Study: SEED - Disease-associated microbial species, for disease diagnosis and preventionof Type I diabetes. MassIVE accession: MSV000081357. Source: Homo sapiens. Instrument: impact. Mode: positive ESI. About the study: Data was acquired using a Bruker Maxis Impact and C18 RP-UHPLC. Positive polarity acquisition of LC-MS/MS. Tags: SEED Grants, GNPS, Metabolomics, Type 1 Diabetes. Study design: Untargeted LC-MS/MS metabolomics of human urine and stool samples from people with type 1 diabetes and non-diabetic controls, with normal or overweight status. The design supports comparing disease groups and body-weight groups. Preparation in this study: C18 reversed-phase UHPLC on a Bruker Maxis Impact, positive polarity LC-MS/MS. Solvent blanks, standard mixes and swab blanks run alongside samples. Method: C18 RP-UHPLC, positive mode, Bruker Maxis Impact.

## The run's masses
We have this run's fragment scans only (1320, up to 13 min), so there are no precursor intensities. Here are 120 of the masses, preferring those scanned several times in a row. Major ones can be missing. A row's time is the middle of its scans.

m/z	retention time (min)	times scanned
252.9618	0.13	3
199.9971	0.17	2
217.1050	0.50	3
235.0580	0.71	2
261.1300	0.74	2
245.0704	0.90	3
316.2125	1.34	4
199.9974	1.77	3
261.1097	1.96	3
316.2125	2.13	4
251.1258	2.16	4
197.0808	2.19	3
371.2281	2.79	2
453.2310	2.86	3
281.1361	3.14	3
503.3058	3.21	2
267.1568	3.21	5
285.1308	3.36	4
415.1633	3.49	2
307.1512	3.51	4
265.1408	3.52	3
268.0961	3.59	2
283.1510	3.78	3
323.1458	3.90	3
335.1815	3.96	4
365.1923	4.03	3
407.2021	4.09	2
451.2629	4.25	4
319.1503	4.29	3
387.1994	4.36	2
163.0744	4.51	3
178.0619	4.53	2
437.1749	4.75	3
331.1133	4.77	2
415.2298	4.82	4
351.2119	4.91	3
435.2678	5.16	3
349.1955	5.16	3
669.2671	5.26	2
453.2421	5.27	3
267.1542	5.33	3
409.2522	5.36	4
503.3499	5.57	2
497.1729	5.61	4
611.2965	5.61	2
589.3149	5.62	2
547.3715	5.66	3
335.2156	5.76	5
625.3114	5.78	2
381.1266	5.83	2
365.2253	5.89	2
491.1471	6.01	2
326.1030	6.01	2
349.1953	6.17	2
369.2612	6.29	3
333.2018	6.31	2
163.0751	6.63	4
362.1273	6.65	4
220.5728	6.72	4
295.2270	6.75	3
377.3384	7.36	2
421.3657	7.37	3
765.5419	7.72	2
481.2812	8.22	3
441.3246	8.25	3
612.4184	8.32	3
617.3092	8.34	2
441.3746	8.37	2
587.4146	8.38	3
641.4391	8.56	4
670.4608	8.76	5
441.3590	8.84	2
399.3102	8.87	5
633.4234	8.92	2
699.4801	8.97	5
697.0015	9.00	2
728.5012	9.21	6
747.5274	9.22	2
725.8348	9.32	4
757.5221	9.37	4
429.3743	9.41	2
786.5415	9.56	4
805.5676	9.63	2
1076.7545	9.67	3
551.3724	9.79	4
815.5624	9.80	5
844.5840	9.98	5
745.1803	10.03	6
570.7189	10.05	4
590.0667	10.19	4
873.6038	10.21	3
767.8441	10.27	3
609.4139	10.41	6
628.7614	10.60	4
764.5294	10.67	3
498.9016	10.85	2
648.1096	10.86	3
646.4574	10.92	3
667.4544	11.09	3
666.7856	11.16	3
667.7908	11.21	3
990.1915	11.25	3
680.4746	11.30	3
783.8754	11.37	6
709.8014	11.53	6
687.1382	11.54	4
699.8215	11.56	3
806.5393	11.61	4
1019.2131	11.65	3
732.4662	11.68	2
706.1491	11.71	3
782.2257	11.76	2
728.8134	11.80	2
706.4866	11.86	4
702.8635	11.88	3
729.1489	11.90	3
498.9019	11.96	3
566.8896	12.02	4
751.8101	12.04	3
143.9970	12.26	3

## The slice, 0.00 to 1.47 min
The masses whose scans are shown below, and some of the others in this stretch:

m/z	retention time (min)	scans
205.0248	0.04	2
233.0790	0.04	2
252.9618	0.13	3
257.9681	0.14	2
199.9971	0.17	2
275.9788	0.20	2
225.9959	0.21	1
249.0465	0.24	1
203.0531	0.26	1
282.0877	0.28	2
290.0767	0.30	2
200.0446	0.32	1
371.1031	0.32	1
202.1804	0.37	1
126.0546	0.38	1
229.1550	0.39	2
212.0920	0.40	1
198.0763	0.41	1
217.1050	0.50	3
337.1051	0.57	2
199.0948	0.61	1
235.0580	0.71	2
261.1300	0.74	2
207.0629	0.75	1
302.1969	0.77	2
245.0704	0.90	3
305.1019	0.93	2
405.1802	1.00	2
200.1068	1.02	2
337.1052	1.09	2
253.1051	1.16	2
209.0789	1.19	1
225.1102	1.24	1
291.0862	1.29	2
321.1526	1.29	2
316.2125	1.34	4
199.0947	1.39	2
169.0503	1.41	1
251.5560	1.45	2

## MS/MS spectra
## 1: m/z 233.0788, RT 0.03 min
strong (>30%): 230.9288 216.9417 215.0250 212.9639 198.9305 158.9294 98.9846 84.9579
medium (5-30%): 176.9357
Likely inorganic or metal-containing ion. This scan alone may not settle the call. (p = 0.78)

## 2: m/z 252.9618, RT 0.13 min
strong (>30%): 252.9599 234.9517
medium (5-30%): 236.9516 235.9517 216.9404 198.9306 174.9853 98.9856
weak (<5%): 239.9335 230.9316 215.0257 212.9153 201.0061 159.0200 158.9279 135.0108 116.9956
Likely inorganic or metal-containing ion. (p = 0.80)

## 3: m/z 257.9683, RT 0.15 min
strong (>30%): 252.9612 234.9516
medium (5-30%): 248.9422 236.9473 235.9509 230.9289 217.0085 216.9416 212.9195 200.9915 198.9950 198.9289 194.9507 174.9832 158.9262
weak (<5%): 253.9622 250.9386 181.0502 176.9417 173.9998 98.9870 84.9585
Likely inorganic or metal-containing ion. (p = 0.80)

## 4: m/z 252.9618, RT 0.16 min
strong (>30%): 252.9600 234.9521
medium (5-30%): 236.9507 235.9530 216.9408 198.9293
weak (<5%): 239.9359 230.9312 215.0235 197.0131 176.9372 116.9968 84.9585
Likely inorganic or metal-containing ion. (p = 0.80)

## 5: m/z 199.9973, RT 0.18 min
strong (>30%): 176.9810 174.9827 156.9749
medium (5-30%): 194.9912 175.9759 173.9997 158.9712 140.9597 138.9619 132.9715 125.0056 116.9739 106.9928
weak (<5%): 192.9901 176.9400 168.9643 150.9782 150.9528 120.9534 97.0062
Likely inorganic or metal-containing ion. (p = 0.80)

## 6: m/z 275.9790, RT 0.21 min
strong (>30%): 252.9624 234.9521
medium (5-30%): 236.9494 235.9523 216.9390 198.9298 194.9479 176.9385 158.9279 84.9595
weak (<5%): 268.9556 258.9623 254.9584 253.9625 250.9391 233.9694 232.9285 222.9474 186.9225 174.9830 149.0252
Likely inorganic or metal-containing ion. (p = 0.80)

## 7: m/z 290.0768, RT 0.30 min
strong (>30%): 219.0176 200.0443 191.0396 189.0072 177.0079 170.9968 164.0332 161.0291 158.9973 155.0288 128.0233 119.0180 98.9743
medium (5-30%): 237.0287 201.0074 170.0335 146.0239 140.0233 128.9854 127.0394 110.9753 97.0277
Reads as calcium adduct ion (CaC6H20NO9+). (p = 0.55)

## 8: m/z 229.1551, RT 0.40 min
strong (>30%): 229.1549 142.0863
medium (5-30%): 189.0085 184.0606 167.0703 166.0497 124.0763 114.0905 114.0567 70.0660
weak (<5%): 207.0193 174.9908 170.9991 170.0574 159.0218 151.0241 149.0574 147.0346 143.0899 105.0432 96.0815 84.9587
[M]+ of C11H21N2O3; best candidate, uncertain: Tmap, CC(C(=O)N1CCCC1C(=O)[O-])[N+](C)(C)C. This scan alone may not settle the call. (p = 0.59).
Fragment ions:
  m/z 70.0660 C4H8N+
  m/z 96.0815 C6H10N+
  m/z 114.0567 C5H8NO2+
  m/z 114.0905 C6H12NO+
  m/z 124.0763 C7H10NO+
  m/z 142.0863 C7H12NO2+ (loss of C4H9NO)
  m/z 229.1549 precursor
Ranked candidates:
  Tmap, CC(C(=O)N1CCCC1C(=O)[O-])[N+](C)(C)C as [M]+, p=0.59
  C[N+](C)(C)CCC(=O)N1CCCC1C(=O)O as [M]+ (in silico), p=0.03
  something else, p=0.38

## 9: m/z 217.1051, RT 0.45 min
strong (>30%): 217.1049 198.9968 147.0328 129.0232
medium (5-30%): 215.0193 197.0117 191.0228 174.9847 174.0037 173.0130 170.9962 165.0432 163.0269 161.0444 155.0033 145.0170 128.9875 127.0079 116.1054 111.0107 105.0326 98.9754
Unknown.

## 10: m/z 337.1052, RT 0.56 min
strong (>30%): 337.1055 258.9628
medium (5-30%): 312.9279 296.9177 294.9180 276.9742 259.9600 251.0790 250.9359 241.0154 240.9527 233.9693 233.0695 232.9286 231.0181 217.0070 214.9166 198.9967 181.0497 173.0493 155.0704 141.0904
Best ion formula, uncertain: C18H18NaO5+. Another ion of the same compound would help confirm this. Some main peaks are unassigned, so the spectrum may be mixed.

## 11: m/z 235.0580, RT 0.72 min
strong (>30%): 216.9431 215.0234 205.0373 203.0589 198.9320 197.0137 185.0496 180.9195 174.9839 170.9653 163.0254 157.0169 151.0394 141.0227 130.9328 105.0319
Best ion formula, uncertain: C10H12NaO5+. Another ion of the same compound would help confirm this.

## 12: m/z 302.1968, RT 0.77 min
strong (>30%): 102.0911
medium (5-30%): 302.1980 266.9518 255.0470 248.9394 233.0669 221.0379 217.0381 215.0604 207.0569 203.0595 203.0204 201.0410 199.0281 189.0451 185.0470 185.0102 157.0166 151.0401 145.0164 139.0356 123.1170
Best ion formula, uncertain: C15H28NO5+. This scan alone may not settle the call. (p = 0.80).
Fragment ions:
  m/z 102.0911 C5H12NO+
  m/z 123.1170 C9H15+
  m/z 151.0401 C8H7O3+
  m/z 302.1980 precursor
Ranked candidates for C15H27NO5 [M+H]+:
  CC1(C)CC(OC(=O)CCC(=O)O)CC(C)(C)N1CCO, p=0.15
  CCON1C(C)(C)CC(OC(=O)CCC(=O)O)CC1(C)C, p=0.07
  something else, p=0.78

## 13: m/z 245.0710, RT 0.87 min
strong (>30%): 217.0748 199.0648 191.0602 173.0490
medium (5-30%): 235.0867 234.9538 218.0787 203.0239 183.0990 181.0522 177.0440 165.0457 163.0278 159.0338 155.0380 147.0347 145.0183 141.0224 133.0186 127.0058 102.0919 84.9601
Precursor loses CO to 217.0748, C3H6 to 203.0239, CH2O2 to 199.0648. Formula candidates: C8H13N4O3S+ 0.61. The first would be C8H12N4O3S as [M+H]+. If C8H13N4O3S+: fragments: 217.0748 C7H13N4O2S+, 203.0239 C5H7N4O3S+, 199.0648 C7H11N4OS+, 191.0602 C5H11N4O2S+, 177.0440 C4H9N4O2S+, 173.0490 C5H9N4OS+, 159.0338 C4H7N4OS+, 155.0380 C5H7N4S+, 141.0224 C4H5N4S+, 102.0919 C5H12NO+.

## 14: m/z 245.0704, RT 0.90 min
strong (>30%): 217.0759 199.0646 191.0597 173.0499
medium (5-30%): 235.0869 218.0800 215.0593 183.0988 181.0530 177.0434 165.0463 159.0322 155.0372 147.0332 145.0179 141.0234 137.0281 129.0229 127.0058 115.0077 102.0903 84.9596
Precursor loses CO to 217.0759, CH2O to 215.0593, CH2O2 to 199.0646, CH2O2 + H2O to 181.0530. Formula candidates: C8H13N4O3S+ 0.51. The first would be C8H12N4O3S as [M+H]+. If C8H13N4O3S+: fragments: 217.0759 C7H13N4O2S+, 215.0593 C7H11N4O2S+, 199.0646 C7H11N4OS+, 191.0597 C5H11N4O2S+, 181.0530 C7H9N4S+, 177.0434 C4H9N4O2S+, 173.0499 C5H9N4OS+, 141.0234 C4H5N4S+, 137.0281 C4H9O3S+, 102.0903 C5H12NO+.

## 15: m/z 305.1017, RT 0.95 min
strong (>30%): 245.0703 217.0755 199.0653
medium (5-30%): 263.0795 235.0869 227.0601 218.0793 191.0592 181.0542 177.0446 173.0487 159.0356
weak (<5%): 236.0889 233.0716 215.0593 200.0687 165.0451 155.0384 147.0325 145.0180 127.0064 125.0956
Likely metal adduct ion. (p = 0.71)

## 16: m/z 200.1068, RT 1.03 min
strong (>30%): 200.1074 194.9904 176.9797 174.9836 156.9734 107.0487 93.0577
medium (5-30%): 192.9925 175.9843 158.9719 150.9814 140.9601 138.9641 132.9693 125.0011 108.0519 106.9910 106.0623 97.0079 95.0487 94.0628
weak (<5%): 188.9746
Likely formula C13H13NO ([M+H]+, ion C13H14NO+). Some main peaks are unassigned, so the spectrum may be mixed.

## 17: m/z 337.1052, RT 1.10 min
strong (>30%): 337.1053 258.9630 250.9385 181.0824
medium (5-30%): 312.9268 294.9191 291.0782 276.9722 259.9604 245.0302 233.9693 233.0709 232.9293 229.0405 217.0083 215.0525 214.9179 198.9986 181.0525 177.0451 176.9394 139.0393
Ion formula C18H18NaO5+; adduct and structure open. Another ion of the same compound would help confirm this. Some main peaks are unassigned, so the spectrum may be mixed.

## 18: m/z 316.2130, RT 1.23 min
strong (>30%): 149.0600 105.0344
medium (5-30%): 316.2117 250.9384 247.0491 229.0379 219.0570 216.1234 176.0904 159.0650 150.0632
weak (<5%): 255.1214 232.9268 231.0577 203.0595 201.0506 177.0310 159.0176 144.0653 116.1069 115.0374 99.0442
[M+H]+ of C16H29NO5; a weak lead is COC(=O)CCC(=O)OCCN1C(C)(C)CC(O)CC1(C)C or something close to it. (p = 0.52).
Fragment ions:
  m/z 99.0442 C5H7O2+
  m/z 105.0344 C7H5O+
  m/z 115.0374 C5H7O3+
  m/z 116.1069 C6H14NO+
  m/z 149.0600 C9H9O2+
  m/z 159.0650 C7H11O4+
  m/z 176.0904 C7H14NO4+
  m/z 216.1234 C10H18NO4+
  m/z 316.2117 precursor
Ranked candidates for C16H29NO5 [M+H]+:
  COC(=O)CCC(=O)OCCN1C(C)(C)CC(O)CC1(C)C, p=0.41
  C=C(CC(=O)OC)OOCCN1C(C)(C)CC(O)CC1(C)C, p=0.07
  COC(=O)CCC(=O)OCCN1C(C)(C)CCC(O)C1(C)C, p=0.05
  something else, p=0.47

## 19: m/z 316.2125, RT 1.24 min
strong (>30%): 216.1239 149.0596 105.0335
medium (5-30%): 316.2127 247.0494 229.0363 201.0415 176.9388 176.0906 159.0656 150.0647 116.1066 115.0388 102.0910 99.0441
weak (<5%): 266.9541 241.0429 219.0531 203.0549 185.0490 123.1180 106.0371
[M+H]+ of C16H29NO5; a weak lead is COC(=O)CCC(=O)OCCN1C(C)(C)CC(O)CC1(C)C or something close to it. (p = 0.52).
Fragment ions:
  m/z 99.0441 C5H7O2+
  m/z 102.0910 C5H12NO+
  m/z 105.0335 C7H5O+
  m/z 115.0388 C5H7O3+
  m/z 116.1066 C6H14NO+
  m/z 149.0596 C9H9O2+
  m/z 159.0656 C7H11O4+
  m/z 176.0906 C7H14NO4+
  m/z 216.1239 C10H18NO4+
  m/z 316.2127 precursor
Ranked candidates for C16H29NO5 [M+H]+:
  COC(=O)CCC(=O)OCCN1C(C)(C)CC(O)CC1(C)C, p=0.41
  C=C(CC(=O)OC)OOCCN1C(C)(C)CC(O)CC1(C)C, p=0.07
  COC(=O)CCC(=O)OCCN1C(C)(C)CCC(O)C1(C)C, p=0.05
  something else, p=0.47

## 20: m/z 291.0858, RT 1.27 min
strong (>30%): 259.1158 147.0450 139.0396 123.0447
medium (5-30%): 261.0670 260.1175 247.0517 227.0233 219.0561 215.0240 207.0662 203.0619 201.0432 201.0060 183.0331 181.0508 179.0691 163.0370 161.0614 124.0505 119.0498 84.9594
Likely epicatechin, Oc1cc(O)c2c(c1)OC(c1ccc(O)c(O)c1)C(O)C2 (C15H14O6, [M+H]+). (p = 0.78). Likely class: Flavonoids.
Fragment ions:
  m/z 119.0498 C8H7O+
  m/z 123.0447 C7H7O2+
  m/z 139.0396 C7H7O3+
  m/z 147.0450 C9H7O2+
  m/z 161.0614 C10H9O2+
  m/z 179.0691 C10H11O3+
  m/z 181.0508 C9H9O4+ (*C1Oc2cc(O)cc(O)c2CC1O)
  m/z 207.0662 C11H11O4+ (loss of C4H4O2)
Ranked candidates for C15H14O6 [M+H]+:
  epicatechin, Oc1cc(O)c2c(c1)OC(c1ccc(O)c(O)c1)C(O)C2, p=0.78
  Oc1cc(O)c(CC2OC2c2ccc(O)c(O)c2)c(O)c1, p=0.03
  something else, p=0.19

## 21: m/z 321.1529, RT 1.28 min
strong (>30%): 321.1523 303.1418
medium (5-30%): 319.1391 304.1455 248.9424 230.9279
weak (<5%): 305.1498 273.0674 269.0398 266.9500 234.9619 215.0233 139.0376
Precursor loses H2O to 303.1418. Formula candidates: C14H25O8+ 0.77; C18H25O3S+ 0.23. The first would be C14H24O8 as [M+H]+. If C14H25O8+: assigned product ions: 303.1418 C14H23O7+, 139.0376 C7H7O3+.

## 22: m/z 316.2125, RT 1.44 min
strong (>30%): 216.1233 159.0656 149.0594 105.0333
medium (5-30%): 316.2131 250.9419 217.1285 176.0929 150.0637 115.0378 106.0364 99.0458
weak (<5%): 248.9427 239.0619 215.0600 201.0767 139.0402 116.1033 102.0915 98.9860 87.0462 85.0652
[M+H]+ of C16H29NO5; a weak lead is COC(=O)CCC(=O)OCCN1C(C)(C)CC(O)CC1(C)C or something close to it. (p = 0.52).
Fragment ions:
  m/z 85.0652 C5H9O+
  m/z 99.0458 C5H7O2+
  m/z 105.0333 C7H5O+
  m/z 115.0378 C5H7O3+
  m/z 139.0402 C7H7O3+
  m/z 149.0594 C9H9O2+
  m/z 159.0656 C7H11O4+
  m/z 176.0929 C7H14NO4+
  m/z 216.1233 C10H18NO4+
  m/z 316.2131 precursor
Ranked candidates for C16H29NO5 [M+H]+:
  COC(=O)CCC(=O)OCCN1C(C)(C)CC(O)CC1(C)C, p=0.41
  C=C(CC(=O)OC)OOCCN1C(C)(C)CC(O)CC1(C)C, p=0.07
  COC(=O)CCC(=O)OCCN1C(C)(C)CCC(O)C1(C)C, p=0.05
  something else, p=0.47

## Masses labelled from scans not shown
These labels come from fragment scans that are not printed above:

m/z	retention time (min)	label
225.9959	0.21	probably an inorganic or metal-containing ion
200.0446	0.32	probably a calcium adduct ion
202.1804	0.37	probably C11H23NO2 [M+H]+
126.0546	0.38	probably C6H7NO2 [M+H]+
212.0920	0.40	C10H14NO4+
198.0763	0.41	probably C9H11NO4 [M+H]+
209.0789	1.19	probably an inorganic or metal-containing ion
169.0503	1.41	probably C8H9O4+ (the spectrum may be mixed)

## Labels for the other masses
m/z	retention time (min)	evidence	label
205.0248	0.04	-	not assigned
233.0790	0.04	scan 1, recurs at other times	probably an inorganic or metal-containing ion (perhaps background, or a peak's tail)
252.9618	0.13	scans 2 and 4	probably an inorganic or metal-containing ion
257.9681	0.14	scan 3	probably an inorganic or metal-containing ion
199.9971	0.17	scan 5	probably an inorganic or metal-containing ion
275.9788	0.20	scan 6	probably an inorganic or metal-containing ion
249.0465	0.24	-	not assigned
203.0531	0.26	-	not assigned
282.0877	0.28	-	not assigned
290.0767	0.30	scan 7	probably a calcium adduct ion
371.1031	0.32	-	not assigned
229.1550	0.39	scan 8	tentatively Tmap, C11H21N2O3 [M]+
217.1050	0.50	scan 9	not assigned
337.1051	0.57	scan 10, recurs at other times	tentatively C18H18NaO5+ (the spectrum may be mixed) (perhaps background, or a peak's tail)
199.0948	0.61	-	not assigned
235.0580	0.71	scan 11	tentatively C10H12NaO5+
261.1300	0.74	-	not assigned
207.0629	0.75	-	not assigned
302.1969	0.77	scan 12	tentatively C15H28NO5+
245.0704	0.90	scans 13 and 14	not assigned
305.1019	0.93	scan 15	probably a metal adduct ion
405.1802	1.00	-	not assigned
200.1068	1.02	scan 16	probably C13H13NO [M+H]+ (the spectrum may be mixed)
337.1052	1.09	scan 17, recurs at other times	probably C18H18NaO5+ (the spectrum may be mixed) (perhaps background, or a peak's tail)
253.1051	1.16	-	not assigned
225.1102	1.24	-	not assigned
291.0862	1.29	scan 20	likely epicatechin, C15H14O6 [M+H]+
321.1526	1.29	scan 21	not assigned
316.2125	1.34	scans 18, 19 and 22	tentatively COC(=O)CCC(=O)OCCN1C(C)(C)CC(O)CC1(C)C or an isomer, C16H29NO5 [M+H]+, usually a lab contaminant
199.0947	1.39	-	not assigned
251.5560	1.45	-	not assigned